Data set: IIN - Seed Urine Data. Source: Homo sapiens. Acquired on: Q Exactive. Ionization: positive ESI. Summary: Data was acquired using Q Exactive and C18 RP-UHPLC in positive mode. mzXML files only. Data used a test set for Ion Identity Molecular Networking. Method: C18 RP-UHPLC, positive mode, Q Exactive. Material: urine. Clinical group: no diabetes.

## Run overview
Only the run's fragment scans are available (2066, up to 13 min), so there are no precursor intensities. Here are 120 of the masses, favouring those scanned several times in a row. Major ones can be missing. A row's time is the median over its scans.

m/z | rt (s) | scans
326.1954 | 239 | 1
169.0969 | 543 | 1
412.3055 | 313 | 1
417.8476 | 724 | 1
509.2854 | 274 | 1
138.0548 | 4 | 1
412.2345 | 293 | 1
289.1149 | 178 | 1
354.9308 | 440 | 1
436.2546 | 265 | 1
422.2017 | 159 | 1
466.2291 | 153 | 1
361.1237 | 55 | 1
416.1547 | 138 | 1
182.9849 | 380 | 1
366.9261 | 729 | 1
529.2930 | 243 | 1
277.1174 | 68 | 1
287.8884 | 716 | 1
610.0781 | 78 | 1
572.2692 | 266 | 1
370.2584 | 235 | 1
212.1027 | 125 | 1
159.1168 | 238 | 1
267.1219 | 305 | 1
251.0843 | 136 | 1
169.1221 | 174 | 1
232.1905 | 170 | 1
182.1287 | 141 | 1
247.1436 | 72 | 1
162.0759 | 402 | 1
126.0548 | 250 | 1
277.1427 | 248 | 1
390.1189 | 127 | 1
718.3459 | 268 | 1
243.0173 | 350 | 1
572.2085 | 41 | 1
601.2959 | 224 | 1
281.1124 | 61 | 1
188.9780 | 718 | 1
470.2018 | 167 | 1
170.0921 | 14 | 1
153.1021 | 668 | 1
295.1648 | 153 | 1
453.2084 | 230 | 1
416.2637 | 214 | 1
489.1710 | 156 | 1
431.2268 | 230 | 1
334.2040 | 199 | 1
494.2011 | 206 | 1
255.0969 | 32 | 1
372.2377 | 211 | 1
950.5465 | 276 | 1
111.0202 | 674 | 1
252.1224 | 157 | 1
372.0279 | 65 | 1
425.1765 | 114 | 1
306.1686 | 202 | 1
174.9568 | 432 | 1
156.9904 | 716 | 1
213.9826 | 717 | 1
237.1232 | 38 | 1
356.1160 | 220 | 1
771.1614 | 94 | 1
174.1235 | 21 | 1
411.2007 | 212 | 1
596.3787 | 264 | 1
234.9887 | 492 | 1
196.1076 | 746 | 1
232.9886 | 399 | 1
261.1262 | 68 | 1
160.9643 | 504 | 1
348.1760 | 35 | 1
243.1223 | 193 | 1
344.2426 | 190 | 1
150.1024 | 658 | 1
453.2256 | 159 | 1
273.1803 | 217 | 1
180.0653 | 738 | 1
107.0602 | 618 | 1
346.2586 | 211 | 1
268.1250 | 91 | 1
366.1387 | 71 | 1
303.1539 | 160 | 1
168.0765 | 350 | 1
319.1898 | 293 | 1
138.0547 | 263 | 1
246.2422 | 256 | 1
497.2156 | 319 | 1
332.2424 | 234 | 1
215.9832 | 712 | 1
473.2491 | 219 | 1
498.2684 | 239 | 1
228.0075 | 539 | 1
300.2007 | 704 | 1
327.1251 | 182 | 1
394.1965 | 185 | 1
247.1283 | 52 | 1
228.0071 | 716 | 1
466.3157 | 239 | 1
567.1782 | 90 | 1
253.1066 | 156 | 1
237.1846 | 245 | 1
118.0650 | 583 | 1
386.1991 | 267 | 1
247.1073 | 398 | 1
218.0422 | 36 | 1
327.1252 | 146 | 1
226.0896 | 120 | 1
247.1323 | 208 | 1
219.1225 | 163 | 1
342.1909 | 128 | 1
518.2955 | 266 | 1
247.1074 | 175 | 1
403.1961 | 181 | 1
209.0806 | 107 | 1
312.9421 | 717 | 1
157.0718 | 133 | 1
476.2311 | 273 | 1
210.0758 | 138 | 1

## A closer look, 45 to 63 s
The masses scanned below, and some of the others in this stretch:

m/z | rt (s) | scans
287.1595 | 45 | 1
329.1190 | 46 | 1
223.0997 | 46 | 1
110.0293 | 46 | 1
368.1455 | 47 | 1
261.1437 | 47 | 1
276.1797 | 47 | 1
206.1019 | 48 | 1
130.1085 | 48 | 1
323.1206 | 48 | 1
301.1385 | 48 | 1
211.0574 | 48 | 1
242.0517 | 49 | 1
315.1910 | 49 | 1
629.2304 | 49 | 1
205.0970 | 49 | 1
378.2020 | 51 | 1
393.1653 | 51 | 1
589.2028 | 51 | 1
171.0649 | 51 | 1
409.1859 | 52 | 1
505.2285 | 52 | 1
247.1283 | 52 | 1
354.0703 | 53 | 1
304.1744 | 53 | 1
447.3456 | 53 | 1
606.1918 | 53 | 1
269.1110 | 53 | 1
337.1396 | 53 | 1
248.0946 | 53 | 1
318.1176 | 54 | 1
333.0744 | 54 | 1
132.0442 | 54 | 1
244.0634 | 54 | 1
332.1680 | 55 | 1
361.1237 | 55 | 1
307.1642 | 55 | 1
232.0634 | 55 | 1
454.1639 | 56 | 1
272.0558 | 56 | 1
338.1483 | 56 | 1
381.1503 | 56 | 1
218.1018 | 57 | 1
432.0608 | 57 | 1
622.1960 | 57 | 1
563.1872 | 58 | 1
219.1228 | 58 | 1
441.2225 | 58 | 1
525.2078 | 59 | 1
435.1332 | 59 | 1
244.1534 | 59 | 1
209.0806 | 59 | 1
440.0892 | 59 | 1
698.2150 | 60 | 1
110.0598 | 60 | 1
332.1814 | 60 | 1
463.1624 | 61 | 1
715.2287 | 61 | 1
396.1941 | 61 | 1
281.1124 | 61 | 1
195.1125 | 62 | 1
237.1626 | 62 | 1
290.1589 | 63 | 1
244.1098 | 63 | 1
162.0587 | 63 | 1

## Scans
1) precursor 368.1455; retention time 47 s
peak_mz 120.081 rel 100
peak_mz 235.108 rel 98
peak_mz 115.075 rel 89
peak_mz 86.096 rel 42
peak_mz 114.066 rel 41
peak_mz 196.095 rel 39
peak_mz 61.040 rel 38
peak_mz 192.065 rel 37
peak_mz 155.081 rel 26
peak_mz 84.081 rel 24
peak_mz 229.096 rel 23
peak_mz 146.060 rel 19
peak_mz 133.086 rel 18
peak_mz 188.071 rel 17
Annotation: Fragment formulas: 235.108 C12H15N2O3+, 120.081 C8H10N+. Likely formula C16H21N3O7 ([M+H]+, ion C16H22N3O7+). Confidence 0.95.
Ranked candidates for C16H21N3O7 [M+H]+:
- 49% Asp-Phe-Ser, NC(CC(=O)O)C(=O)NC(Cc1ccccc1)C(=O)NC(CO)C(=O)O
- 4% Phe-Asp-Ser, NC(Cc1ccccc1)C(=O)NC(CC(=O)O)C(=O)NC(CO)C(=O)O
- 47% not listed

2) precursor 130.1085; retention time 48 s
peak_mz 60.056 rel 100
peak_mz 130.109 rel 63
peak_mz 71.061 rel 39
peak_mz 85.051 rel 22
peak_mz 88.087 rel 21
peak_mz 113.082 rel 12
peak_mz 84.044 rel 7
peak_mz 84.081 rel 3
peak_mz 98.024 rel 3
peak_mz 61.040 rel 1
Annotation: Assigned product ions: 88.087 C3H10N3+, 71.061 C3H7N2+. Likely formula C4H11N5 ([M+H]+, ion C4H12N5+). Confidence 0.99. Class: Organonitrogen compounds.

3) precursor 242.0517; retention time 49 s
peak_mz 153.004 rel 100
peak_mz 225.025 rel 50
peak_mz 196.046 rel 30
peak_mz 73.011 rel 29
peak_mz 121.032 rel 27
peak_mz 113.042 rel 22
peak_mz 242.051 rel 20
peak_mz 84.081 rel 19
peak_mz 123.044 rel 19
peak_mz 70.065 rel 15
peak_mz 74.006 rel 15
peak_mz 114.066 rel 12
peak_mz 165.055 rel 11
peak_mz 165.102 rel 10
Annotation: Peaks explained: 225.025 C7H13O4S2+, 196.046 C6H14NO2S2+, 153.004 C4H9O2S2+, 73.011 C3H5S+. Likely formula C7H15NO4S2 ([M+H]+, ion C7H16NO4S2+). Confidence 0.94.
Ranked candidates for C7H15NO4S2 [M+H]+:
- 13% 2-amino-3-(3-methylsulfonylpropylsulfanyl)propanoic acid, CS(=O)(=O)CCCSCC(N)C(=O)O (in silico)
- 87% not listed

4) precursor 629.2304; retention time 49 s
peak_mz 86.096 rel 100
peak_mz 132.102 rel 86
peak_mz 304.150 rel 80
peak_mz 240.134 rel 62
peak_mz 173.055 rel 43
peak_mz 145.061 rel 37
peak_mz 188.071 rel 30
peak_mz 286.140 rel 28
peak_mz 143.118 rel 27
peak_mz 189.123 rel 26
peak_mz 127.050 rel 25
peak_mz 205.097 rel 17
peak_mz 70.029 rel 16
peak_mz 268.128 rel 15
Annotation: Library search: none. Ranked ion formulas (unconfirmed): C29H38N2NaO12+ 0.12. Low-mass fragments fit 173.055 C6H9N2O4+, 145.061 C5H9N2O3+, 143.118 C7H15N2O+, 132.102 C6H14NO2+, 86.096 C5H12N+. Often a marker: 86.096 (leucine or isoleucine immonium); isomers are possible.

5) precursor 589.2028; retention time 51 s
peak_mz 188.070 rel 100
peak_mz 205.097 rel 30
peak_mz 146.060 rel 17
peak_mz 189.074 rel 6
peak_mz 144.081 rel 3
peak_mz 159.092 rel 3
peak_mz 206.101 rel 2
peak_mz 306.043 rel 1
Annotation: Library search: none. No formula scored well.

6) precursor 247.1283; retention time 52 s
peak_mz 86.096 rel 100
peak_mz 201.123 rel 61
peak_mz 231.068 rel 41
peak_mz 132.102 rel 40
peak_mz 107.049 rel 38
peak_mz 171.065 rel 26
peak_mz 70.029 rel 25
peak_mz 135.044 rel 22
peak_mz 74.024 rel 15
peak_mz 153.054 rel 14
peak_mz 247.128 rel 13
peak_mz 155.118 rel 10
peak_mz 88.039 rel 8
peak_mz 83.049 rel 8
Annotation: Peaks explained: 201.123 C9H17N2O3+, 86.096 C5H12N+. Likely formula C10H18N2O5 ([M+H]+, ion C10H19N2O5+). Confidence 0.99.

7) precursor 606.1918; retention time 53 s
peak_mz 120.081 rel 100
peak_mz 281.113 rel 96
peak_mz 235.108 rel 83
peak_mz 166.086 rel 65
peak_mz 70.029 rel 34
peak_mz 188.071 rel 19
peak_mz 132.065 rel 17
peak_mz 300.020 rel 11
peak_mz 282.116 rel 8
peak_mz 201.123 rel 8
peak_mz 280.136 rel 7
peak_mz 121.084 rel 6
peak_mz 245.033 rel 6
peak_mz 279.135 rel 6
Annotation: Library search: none. No formula scored well. Low-mass fragments fit 132.065 C5H10NO3+, 120.081 C8H10N+, 70.029 C3H4NO+. Often a marker: 120.081 (phenylalanine immonium); isomers are possible.

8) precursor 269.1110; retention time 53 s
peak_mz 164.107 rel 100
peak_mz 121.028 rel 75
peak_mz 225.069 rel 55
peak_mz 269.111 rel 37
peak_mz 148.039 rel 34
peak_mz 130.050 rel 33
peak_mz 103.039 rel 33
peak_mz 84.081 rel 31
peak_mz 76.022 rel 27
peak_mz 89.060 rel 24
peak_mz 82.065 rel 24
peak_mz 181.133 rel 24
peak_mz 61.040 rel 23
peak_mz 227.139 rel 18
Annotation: Elutes with scan 6, and the two masses fit one molecule, C10H18N2O5, as [M+H]+ there and [M+Na]+ here. That would make the ion C10H18N2NaO5+.

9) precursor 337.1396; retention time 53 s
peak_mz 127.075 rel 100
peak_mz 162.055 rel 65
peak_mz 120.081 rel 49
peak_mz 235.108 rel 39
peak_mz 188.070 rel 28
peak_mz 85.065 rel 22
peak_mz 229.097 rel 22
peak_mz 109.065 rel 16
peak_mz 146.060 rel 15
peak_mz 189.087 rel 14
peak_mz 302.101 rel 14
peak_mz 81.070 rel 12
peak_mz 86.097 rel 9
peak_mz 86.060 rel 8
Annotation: Peaks explained: 235.108 C12H15N2O3+, 162.055 C9H8NO2+, 127.075 C7H11O2+, 120.081 C8H10N+. Likely formula C16H20N2O6 ([M+H]+, ion C16H21N2O6+). Confidence 0.89.

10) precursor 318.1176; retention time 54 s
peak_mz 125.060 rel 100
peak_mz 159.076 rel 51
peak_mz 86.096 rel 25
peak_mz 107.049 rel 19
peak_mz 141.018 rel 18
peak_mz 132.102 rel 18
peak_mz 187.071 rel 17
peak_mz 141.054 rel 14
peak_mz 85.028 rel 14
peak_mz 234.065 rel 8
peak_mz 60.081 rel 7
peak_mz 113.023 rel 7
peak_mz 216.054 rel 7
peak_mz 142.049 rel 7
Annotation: Peaks explained: 141.054 C7H9O3+, 141.018 C6H5O4+, 125.060 C7H9O2+, 113.023 C5H5O3+, 107.049 C7H7O+, 85.028 C4H5O2+. Composition C13H20NO8+; not identified further. Confidence 1.00.

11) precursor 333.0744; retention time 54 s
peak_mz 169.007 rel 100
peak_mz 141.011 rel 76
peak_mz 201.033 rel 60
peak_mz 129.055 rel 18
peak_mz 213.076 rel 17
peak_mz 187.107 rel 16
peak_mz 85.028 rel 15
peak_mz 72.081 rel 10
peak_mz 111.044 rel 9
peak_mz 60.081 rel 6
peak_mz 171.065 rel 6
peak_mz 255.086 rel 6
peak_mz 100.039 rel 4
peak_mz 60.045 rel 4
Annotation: Assigned ions: 213.076 C10H13O5+, 201.033 C7H9N2O3S+, 187.107 C8H15N2O3+, 169.007 C6H5N2O2S+, 141.011 C5H5N2OS+, 129.055 C6H9O3+. Likely COC(=O)Cc1cn(C2OC(CO)C(O)C2O)c(=S)[nH]c1=O (C12H16N2O7S, [M+H]+). Confidence 0.73. Class: Pyrimidine nucleosides.
Ranked candidates:
- 73% COC(=O)Cc1cn(C2OC(CO)C(O)C2O)c(=S)[nH]c1=O as [M+H]+
- 4% COC(=O)CSc1[nH]c(=O)cc[n+]1C1OC(CO)C(O)C1O as [M+H]+
- 23% not listed

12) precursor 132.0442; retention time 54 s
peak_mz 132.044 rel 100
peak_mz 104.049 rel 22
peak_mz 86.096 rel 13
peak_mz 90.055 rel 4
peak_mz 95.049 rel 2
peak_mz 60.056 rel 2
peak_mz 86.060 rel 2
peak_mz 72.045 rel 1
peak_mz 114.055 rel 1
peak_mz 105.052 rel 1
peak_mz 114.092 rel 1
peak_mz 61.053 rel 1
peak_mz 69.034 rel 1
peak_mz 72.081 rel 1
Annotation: Composition C8H6NO+; not identified further. This ion alone may not settle the call. Confidence 0.98.

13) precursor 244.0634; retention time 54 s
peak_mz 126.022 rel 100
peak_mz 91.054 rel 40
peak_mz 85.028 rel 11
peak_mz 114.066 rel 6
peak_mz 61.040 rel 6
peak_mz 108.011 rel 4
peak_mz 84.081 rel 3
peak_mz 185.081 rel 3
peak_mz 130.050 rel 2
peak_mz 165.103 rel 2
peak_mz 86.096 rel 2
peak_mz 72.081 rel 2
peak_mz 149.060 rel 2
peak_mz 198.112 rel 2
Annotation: Peaks explained: 126.022 C2H8NO3S+, 108.011 C2H6NO2S+, 91.054 C7H7+, 85.028 C4H5O2+. [M+H]+ of C10H13NO4S; best candidate, uncertain: phenylacetyltaurine, O=C(Cc1ccccc1)NCCS(=O)(=O)O. Confidence 0.56.
Ranked candidates for C10H13NO4S [M+H]+:
- 56% phenylacetyltaurine, O=C(Cc1ccccc1)NCCS(=O)(=O)O
- 44% not listed

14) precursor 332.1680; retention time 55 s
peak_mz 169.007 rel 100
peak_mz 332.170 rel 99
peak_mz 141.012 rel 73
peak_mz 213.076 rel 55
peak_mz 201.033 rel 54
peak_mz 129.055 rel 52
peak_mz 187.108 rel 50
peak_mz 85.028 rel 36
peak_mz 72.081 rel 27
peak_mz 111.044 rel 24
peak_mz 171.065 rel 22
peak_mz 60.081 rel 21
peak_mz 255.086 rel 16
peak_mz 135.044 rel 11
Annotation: Fragments: 213.076 C10H13O5+, 129.055 C6H9O3+, 85.028 C4H5O2+, 72.081 C4H10N+. Ion formula probably C15H26NO7+.

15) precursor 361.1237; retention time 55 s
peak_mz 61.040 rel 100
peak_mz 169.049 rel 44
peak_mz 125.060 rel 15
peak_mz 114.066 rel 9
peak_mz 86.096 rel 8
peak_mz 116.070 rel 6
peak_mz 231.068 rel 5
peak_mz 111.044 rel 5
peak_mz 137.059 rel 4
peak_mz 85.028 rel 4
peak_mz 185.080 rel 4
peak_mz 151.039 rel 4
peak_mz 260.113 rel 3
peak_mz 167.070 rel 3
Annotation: Ion formula probably C14H21N2O9+. This ion alone may not settle the call. Confidence 0.67.

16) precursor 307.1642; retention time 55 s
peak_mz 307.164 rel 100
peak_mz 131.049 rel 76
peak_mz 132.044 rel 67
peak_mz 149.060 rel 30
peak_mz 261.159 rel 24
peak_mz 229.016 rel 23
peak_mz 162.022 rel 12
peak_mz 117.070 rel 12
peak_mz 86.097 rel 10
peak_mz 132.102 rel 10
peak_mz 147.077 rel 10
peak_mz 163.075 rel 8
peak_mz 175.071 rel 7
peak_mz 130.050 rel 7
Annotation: Assigned product ions: 132.044 C8H6NO+, 131.049 C9H7O+. Likely formula C16H22N2O4 ([M+H]+, ion C16H23N2O4+). Confidence 0.80.

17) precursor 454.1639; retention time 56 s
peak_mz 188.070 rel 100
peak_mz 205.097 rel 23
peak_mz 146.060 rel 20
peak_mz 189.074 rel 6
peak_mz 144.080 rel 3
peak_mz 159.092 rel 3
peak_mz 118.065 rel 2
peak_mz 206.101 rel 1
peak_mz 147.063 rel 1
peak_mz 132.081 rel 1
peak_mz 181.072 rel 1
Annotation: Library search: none. Ranked ion formulas (unconfirmed): C20H28N3O7S+ 0.55. The first would be C20H27N3O7S as [M+H]+.

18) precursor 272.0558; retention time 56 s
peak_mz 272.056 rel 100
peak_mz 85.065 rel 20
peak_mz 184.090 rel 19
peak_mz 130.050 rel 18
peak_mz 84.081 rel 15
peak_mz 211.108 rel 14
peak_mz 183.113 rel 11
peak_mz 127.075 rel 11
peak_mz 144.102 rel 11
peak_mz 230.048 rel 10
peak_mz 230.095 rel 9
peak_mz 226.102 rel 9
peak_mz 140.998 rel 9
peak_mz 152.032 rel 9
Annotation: Likely formula C9H15NO5S ([M+Na]+, ion C9H15NNaO5S+). This scan alone may not settle the call. Confidence 0.75.

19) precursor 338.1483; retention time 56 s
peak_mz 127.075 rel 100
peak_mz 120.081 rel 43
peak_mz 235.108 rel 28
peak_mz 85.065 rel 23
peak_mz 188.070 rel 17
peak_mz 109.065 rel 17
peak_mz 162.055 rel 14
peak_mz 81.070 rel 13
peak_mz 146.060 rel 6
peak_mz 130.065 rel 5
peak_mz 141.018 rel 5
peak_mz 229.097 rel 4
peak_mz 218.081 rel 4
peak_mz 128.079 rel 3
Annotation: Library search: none. No formula scored well. Low-mass fragments fit 127.075 C7H11O2+, 120.081 C8H10N+, 109.065 C7H9O+, 85.065 C5H9O+, 81.070 C6H9+. Often a marker: 120.081 (phenylalanine immonium); isomers are possible.

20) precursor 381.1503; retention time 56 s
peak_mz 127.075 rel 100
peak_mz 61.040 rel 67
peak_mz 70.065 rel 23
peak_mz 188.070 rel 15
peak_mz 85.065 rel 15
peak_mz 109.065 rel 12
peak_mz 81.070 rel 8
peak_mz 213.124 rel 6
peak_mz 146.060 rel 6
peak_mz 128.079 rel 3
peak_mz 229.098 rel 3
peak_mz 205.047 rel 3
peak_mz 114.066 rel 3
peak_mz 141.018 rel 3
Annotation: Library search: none. No formula scored well. Low-mass fragments fit 127.075 C7H11O2+, 109.065 C7H9O+, 85.065 C5H9O+, 81.070 C6H9+, 70.065 C4H8N+. Often a marker: 70.065 (proline immonium); isomers are possible.

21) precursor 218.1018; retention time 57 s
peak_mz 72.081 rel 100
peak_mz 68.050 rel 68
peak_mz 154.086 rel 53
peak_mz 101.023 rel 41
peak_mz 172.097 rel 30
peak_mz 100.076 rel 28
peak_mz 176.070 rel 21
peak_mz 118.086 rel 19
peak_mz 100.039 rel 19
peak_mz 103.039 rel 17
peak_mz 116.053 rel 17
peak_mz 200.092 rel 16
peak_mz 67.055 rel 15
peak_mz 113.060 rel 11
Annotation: Fragment formulas: 72.081 C4H10N+, 68.050 C4H6N+. [M+H]+ of C9H15NO5; best candidate, uncertain: 2-(3-carboxypropanoylamino)-3-methylbutanoic acid, CC(C)C(NC(=O)CCC(=O)O)C(=O)O. Confidence 0.64.
Ranked candidates for C9H15NO5 [M+H]+:
- 64% 2-(3-carboxypropanoylamino)-3-methylbutanoic acid, CC(C)C(NC(=O)CCC(=O)O)C(=O)O
- 4% N-(3-carboxypropanoyl)-norvaline, CCCC(NC(=O)CCC(=O)O)C(=O)O
- 32% not listed

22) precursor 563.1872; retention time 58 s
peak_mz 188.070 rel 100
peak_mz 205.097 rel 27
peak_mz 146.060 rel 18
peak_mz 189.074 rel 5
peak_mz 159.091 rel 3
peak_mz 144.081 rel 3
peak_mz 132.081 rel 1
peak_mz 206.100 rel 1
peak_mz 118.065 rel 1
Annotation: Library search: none. No formula scored well.

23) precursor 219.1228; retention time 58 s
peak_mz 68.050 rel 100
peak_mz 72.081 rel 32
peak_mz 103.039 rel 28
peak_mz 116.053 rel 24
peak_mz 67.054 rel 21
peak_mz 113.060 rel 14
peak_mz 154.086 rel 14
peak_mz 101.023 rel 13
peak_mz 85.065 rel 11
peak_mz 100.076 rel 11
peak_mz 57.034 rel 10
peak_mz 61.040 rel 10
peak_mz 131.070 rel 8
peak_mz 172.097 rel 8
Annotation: Ion formula probably C10H19O5+. This ion alone may not settle the call. Much of the strong signal is not assigned to this ion.

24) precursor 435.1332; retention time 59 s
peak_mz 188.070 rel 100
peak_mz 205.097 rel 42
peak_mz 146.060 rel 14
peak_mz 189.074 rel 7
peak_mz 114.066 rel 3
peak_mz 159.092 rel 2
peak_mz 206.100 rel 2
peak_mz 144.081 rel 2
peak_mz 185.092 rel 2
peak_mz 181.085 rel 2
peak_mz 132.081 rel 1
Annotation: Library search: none. Ranked ion formulas (unconfirmed): C19H23N4O6S+ 0.26.

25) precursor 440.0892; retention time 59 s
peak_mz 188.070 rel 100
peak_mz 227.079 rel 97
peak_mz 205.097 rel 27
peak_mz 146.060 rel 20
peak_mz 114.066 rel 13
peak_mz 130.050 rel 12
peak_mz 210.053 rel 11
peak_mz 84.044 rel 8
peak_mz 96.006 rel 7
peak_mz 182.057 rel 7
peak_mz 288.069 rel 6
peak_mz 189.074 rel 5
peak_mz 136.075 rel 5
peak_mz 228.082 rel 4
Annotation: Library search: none. Ranked ion formulas (unconfirmed): C12H18N5O13+ 0.29. Low-mass fragments fit 130.050 C5H8NO3+, 114.066 C4H8N3O+, 84.044 C4H6NO+.

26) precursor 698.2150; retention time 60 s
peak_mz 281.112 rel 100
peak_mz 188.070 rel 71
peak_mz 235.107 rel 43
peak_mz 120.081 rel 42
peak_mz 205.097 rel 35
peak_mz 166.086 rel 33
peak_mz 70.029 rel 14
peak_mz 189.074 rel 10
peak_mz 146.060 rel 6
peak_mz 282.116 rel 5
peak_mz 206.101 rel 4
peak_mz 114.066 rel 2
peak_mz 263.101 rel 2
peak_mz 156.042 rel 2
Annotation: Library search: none. No formula scored well. Low-mass fragments fit 120.081 C8H10N+, 70.029 C3H4NO+. Often a marker: 120.081 (phenylalanine immonium); isomers are possible.

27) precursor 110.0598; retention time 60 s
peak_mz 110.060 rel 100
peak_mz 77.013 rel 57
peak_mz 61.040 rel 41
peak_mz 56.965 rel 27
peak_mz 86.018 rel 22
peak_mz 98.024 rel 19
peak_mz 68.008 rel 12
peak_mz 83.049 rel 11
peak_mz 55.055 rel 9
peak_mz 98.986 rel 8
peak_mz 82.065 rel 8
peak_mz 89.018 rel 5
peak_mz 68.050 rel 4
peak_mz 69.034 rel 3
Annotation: Assigned ions: 83.049 C5H7O+, 55.055 C4H7+. Ion formula probably C6H8NO+. Much of the strong signal is not assigned to this ion.

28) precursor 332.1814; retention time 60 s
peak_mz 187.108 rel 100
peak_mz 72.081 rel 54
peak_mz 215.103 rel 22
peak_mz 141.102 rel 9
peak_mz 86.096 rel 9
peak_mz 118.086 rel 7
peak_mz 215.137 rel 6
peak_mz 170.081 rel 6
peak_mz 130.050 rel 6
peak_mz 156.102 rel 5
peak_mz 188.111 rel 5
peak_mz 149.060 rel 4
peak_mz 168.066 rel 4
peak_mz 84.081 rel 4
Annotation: Fragments: 215.103 C9H15N2O4+, 187.108 C8H15N2O3+, 141.102 C7H13N2O+, 72.081 C4H10N+. [M+H]+ of C14H25N3O6; a weak lead is Asp-Val-Val, CC(C)C(NC(=O)C(NC(=O)C(N)CC(=O)O)C(C)C)C(=O)O or something close to it. Confidence 0.51.
Ranked candidates for C14H25N3O6 [M+H]+:
- 15% Asp-Val-Val, CC(C)C(NC(=O)C(NC(=O)C(N)CC(=O)O)C(C)C)C(=O)O
- 3% Val-Asp-Val, CC(C)C(N)C(=O)NC(CC(=O)O)C(=O)NC(C(=O)O)C(C)C
- 82% not listed

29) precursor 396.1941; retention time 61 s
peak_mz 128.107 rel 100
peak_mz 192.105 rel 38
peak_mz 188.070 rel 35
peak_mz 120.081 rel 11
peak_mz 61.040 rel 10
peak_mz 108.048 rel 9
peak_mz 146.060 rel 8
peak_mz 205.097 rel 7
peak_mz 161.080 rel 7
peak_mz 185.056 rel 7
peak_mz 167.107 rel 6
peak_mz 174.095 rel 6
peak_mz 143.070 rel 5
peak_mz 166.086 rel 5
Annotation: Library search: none. Ranked ion formulas (unconfirmed): C19H30N3O4S+ 0.44. Low-mass fragments fit 167.107 C10H15O2+, 143.070 C7H11O3+, 128.107 C7H14NO+, 120.081 C8H10N+.

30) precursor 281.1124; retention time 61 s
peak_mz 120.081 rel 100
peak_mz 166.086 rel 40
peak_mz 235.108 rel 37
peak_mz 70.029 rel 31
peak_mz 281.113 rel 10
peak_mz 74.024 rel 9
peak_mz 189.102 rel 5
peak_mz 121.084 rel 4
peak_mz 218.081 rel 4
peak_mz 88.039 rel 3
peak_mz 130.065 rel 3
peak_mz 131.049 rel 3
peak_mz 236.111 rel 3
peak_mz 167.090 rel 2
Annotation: Fragment formulas: 235.108 C12H15N2O3+, 189.102 C11H13N2O+, 166.086 C9H12NO2+, 120.081 C8H10N+, 74.024 C2H4NO2+, 70.029 C3H4NO+. Composition C13H17N2O5+; not identified further. Confidence 1.00.

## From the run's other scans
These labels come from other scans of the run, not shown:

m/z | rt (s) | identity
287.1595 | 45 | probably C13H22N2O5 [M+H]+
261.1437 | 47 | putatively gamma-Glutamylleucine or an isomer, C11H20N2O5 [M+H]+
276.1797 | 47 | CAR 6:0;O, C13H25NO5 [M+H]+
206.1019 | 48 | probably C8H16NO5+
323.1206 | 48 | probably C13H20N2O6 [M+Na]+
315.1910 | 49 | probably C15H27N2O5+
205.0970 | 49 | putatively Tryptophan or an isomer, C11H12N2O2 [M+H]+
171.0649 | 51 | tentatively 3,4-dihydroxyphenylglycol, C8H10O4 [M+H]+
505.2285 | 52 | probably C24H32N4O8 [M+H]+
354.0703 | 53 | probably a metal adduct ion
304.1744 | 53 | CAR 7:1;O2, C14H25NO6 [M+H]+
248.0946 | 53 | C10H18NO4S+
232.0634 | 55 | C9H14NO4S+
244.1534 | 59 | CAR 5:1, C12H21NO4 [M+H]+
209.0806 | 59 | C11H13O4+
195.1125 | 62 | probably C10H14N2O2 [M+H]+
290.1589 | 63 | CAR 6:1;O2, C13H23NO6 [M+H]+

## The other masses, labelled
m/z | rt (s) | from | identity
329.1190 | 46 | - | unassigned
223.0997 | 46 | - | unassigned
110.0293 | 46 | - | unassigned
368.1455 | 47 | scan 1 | probably C16H21N3O7 [M+H]+
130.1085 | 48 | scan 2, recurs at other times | probably C4H11N5 [M+H]+ (perhaps background, or a peak's tail)
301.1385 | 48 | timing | probably [M+H]+ of the molecule that gives 323.1206 (C13H20N2O6)
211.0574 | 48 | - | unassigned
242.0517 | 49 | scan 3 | probably C7H15NO4S2 [M+H]+
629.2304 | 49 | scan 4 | unassigned
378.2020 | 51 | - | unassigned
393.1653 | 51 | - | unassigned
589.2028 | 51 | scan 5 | unassigned
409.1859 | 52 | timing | probably [2M+H]+ of the molecule that gives 205.0970 (putatively Tryptophan or an isomer)
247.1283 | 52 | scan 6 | probably C10H18N2O5 [M+H]+
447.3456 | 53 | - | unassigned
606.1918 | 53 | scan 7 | unassigned
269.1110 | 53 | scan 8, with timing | probably [M+Na]+ of the molecule that gives 247.1283 (C10H18N2O5)
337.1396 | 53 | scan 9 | probably C16H20N2O6 [M+H]+
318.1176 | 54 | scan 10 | C13H20NO8+
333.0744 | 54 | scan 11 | likely COC(=O)Cc1cn(C2OC(CO)C(O)C2O)c(=S)[nH]c1=O, C12H16N2O7S [M+H]+
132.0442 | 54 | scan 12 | probably C8H6NO+
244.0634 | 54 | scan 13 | tentatively phenylacetyltaurine, C10H13NO4S [M+H]+
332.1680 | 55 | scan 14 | tentatively C15H26NO7+
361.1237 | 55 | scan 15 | tentatively C14H21N2O9+
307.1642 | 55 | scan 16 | probably C16H22N2O4 [M+H]+
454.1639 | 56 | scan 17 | unassigned
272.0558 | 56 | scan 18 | probably C9H15NO5S [M+Na]+
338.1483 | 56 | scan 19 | unassigned
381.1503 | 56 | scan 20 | unassigned
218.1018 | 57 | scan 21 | tentatively 2-(3-carboxypropanoylamino)-3-methylbutanoic acid, C9H15NO5 [M+H]+
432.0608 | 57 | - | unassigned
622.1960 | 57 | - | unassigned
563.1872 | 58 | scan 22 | unassigned
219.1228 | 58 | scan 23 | tentatively C10H19O5+ (the spectrum may be mixed)
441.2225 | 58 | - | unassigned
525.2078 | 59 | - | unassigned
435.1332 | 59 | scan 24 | unassigned
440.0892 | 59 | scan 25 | unassigned
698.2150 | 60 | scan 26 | unassigned
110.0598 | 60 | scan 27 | tentatively C6H8NO+ (the spectrum may be mixed)
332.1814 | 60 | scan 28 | tentatively Asp-Val-Val or an isomer, C14H25N3O6 [M+H]+
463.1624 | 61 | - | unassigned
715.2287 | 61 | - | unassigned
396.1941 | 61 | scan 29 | unassigned
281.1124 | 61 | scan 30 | C13H17N2O5+
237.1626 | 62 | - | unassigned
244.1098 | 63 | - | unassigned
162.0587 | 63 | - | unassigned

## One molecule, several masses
- At 48 s, 2 masses probably come from one molecule, C13H20N2O6: 323.1206 [M+Na]+ and 301.1385 [M+H]+.
- At 49 s, 2 masses probably come from one molecule, putatively Tryptophan or an isomer (C11H12N2O2): 205.0970 [M+H]+ and 409.1859 [2M+H]+.
- At 52 s, 2 masses probably come from one molecule, C10H18N2O5: 247.1283 [M+H]+ and 269.1110 [M+Na]+.